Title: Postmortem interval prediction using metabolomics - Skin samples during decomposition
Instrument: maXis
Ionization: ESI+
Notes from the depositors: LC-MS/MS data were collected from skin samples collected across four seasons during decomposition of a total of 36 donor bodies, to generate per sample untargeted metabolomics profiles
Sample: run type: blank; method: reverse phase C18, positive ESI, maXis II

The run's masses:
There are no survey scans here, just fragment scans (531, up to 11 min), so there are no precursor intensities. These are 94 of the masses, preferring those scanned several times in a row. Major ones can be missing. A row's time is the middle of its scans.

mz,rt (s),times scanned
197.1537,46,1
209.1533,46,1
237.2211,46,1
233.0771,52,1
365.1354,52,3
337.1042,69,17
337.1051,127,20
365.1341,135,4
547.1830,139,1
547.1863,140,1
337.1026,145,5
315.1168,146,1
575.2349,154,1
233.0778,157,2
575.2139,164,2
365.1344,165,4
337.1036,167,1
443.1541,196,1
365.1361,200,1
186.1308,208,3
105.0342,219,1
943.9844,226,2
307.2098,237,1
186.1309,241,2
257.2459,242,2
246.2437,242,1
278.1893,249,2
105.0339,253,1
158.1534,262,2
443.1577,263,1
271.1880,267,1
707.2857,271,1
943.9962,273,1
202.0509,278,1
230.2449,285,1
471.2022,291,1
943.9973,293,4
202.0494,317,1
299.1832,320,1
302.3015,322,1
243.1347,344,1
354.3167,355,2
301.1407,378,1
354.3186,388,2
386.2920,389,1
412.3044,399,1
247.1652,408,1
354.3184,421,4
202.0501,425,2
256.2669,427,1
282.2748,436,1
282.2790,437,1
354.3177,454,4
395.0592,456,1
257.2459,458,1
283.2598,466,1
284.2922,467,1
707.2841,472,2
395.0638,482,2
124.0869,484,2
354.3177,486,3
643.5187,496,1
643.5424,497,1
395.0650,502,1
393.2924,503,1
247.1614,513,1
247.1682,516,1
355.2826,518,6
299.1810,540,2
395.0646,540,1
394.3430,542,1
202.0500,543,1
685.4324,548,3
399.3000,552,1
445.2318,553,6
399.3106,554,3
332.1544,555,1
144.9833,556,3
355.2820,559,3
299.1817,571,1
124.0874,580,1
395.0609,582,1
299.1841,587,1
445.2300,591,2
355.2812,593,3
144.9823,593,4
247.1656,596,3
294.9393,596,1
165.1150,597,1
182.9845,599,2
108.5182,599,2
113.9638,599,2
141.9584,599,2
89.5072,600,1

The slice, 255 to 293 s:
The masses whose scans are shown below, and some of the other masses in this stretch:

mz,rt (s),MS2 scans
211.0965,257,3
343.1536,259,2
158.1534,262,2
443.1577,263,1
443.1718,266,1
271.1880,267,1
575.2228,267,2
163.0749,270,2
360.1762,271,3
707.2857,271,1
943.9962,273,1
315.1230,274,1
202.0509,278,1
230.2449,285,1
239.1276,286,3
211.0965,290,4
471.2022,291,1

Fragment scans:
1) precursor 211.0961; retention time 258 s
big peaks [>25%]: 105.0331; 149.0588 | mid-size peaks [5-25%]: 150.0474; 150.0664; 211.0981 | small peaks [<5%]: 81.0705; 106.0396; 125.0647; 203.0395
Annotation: [M+H]+ of C11H14O4, probably 2-(2-Hydroxyethoxy)ethyl benzoate, O=C(OCCOCCO)c1ccccc1. (p = 0.75). Likely class: Benzene and substituted derivatives.
Peak formulas, by exact mass: m/z 211.0981 C11H15O4+ (precursor); m/z 149.0588 C9H9O2+ (loss of C2H6O2); m/z 105.0331 C7H5O+ benzoyl; m/z 81.0705 C6H9+
Possible structures for C11H14O4 [M+H]+ (probability): 75% 2-(2-Hydroxyethoxy)ethyl benzoate, O=C(OCCOCCO)c1ccccc1; 25% other

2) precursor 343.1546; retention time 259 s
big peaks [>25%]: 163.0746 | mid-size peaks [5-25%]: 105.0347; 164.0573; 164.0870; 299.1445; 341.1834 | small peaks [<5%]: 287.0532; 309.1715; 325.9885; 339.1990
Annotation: Tentatively Di(propylene glycol) dibenzoate, CC(COCC(C)OC(=O)c1ccccc1)OC(=O)c1ccccc1 or a related isomer (C20H22O5, [M+H]+). This scan alone may not settle the call. (p = 0.69).
Peak formulas, by exact mass: m/z 163.0746 C10H11O2+; m/z 105.0347 C7H5O+
Possible structures for C20H22O5 [M+H]+ (probability): 35% Di(propylene glycol) dibenzoate, CC(COCC(C)OC(=O)c1ccccc1)OC(=O)c1ccccc1; 5% 2-(2-benzoyloxypropoxy)propyl benzoate, CC(COC(=O)c1ccccc1)OCC(C)OC(=O)c1ccccc1; 4% 3-(3-benzoyloxypropoxy)propyl benzoate, O=C(OCCCOCCCOC(=O)c1ccccc1)c1ccccc1; 56% other

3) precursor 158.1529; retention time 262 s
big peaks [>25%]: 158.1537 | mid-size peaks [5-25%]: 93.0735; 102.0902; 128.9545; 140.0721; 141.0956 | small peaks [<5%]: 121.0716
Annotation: Tentative composition C9H20NO+.

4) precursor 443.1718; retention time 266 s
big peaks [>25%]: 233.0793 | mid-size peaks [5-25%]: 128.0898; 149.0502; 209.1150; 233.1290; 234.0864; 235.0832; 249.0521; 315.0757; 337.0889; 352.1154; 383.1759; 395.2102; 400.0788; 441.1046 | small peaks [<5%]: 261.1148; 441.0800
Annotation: Tentative composition C22H28NaO8+. This scan alone may not settle the call. (p = 0.80).
Peak formulas, by exact mass: m/z 249.0521 C14H10NaO3+

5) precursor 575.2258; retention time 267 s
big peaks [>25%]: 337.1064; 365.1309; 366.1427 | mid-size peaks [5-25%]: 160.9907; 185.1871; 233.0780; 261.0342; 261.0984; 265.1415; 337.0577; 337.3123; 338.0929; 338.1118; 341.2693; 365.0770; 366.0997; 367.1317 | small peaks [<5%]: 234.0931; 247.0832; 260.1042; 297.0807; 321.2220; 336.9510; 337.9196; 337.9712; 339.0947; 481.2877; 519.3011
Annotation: C31H36NaO9+; most likely C31H36O9 as [M+Na]+. No structure assigned. This scan alone may not settle the call. (p = 0.74).
Peak formulas, by exact mass: m/z 367.1317 C23H20NaO3+; m/z 337.0577 C15H13O9+; m/z 261.0984 C11H17O7+; m/z 247.0832 C10H15O7+; m/z 233.0780 C11H14NaO4+

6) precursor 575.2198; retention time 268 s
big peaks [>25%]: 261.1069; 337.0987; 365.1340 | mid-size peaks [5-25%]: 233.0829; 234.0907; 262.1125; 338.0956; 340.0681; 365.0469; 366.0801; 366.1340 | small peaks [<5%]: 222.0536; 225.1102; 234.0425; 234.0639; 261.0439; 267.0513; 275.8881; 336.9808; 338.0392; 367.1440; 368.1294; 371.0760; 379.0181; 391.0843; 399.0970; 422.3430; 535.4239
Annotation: C31H36NaO9+; most likely C31H36O9 as [M+Na]+. No structure assigned. (p = 0.75).
Peak formulas, by exact mass: m/z 365.1340 C20H22NaO5+; m/z 267.0513 C12H11O7+; m/z 233.0829 C13H13O4+

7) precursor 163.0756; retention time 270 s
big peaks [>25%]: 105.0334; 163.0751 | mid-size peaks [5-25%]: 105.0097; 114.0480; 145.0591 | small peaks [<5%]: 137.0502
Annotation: C10H11O2+; most likely C10H10O2 as [M+H]+. No structure assigned. (p = 0.84).
Peak formulas, by exact mass: m/z 163.0751 C10H11O2+ (precursor); m/z 105.0334 C7H5O+ (loss of C3H6O)
Possible structures for C10H10O2 [M+H]+ (probability): 34% Allyl benzoate, C=CCOC(=O)c1ccccc1; 11% Benzoylacetone, CC(=O)CC(=O)c1ccccc1; 6% 1-(7-methoxycyclohepta-1,3,4,6-tetraen-1-yl)ethanone, COC1=CC=C=CC=C1C(C)=O; 49% other

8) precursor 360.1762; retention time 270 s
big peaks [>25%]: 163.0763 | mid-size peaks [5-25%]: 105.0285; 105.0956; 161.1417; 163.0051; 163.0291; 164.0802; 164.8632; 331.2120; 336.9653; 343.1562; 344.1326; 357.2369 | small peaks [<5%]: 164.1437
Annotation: Composition C20H26NO5+; not identified further. This scan alone may not settle the call. (p = 0.95).
Peak formulas, by exact mass: m/z 343.1562 C20H23O5+ (loss of NH3); m/z 164.1437 C11H18N+; m/z 163.0763 C10H11O2+

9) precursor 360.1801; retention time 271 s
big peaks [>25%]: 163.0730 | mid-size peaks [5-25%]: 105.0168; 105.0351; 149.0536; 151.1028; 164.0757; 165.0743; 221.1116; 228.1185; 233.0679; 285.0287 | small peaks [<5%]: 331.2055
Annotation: Composition C20H26NO5+; not identified further. This scan alone may not settle the call. Much of the strong signal is not assigned to this ion.

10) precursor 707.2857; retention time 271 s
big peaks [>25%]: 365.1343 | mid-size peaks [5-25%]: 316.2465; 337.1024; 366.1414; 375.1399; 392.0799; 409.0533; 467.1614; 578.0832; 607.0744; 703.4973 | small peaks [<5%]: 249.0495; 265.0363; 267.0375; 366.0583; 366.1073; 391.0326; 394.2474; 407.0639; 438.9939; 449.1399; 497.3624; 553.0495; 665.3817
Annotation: No confident formula. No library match.

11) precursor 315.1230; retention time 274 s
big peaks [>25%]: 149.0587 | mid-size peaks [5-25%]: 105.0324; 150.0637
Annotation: [M+H]+ of C18H18O5, probably Diethylene glycol dibenzoate, O=C(OCCOCCOC(=O)c1ccccc1)c1ccccc1. This scan alone may not settle the call. (p = 0.85).
Peak formulas, by exact mass: m/z 149.0587 C9H9O2+; m/z 105.0324 C7H5O+ benzoyl
Possible structures for C18H18O5 [M+H]+ (probability): 85% Diethylene glycol dibenzoate, O=C(OCCOCCOC(=O)c1ccccc1)c1ccccc1; 15% other

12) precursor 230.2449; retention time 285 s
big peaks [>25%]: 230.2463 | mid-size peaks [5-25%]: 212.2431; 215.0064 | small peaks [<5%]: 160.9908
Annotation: Tentative composition C14H32NO+. This scan alone may not settle the call.

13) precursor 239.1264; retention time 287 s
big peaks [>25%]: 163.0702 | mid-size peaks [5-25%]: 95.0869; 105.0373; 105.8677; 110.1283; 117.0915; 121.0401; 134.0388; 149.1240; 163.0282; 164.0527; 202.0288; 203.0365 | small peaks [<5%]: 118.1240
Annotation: Composition C13H19O4+; not identified further. This scan alone may not settle the call. Much of the strong signal is not assigned to this ion.

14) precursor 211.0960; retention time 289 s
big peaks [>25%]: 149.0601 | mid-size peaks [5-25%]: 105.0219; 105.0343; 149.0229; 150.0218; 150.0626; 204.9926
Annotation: [M+H]+ of C11H14O4, probably 2-(2-Hydroxyethoxy)ethyl benzoate, O=C(OCCOCCO)c1ccccc1. (p = 0.73). Likely class: Benzene and substituted derivatives.
Peak formulas, by exact mass: m/z 149.0601 C9H9O2+ (loss of C2H6O2); m/z 149.0229 C8H5O3+; m/z 105.0343 C7H5O+ benzoyl
Possible structures for C11H14O4 [M+H]+ (probability): 73% 2-(2-Hydroxyethoxy)ethyl benzoate, O=C(OCCOCCO)c1ccccc1; 27% other

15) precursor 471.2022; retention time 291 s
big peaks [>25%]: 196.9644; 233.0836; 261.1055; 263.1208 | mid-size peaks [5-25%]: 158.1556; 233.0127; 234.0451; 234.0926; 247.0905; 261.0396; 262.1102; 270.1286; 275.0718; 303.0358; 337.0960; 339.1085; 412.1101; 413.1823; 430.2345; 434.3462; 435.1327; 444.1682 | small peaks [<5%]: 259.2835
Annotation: Tentative composition C24H32NaO8+. This scan alone may not settle the call. Much of the strong signal is not assigned to this ion.

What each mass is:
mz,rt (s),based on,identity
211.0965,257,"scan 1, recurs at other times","likely 2-(2-Hydroxyethoxy)ethyl benzoate, C11H14O4 [M+H]+, usually a lab contaminant (perhaps background, or a peak's tail)"
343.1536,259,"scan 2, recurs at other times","tentatively Di(propylene glycol) dibenzoate or an isomer, C20H22O5 [M+H]+, usually a lab contaminant (perhaps background, or a peak's tail)"
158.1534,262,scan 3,tentatively C9H20NO+
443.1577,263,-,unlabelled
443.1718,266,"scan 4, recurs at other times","tentatively C22H28NaO8+ (perhaps background, or a peak's tail)"
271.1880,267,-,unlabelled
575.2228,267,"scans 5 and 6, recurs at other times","probably C31H36O9 [M+Na]+ (perhaps background, or a peak's tail)"
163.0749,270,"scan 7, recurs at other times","probably C10H10O2 [M+H]+ (perhaps background, or a peak's tail)"
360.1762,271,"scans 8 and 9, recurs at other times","probably C20H26NO5+ (perhaps background, or a peak's tail)"
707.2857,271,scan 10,unlabelled
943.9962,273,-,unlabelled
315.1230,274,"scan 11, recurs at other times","likely Diethylene glycol dibenzoate, C18H18O5 [M+H]+, usually a lab contaminant (perhaps background, or a peak's tail)"
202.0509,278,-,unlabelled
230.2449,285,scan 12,tentatively C14H32NO+
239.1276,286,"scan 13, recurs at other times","probably C13H19O4+ (the spectrum may be mixed) (perhaps background, or a peak's tail)"
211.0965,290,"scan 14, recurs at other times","likely 2-(2-Hydroxyethoxy)ethyl benzoate, C11H14O4 [M+H]+, usually a lab contaminant (perhaps background, or a peak's tail)"
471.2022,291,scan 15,tentatively C24H32NaO8+ (the spectrum may be mixed)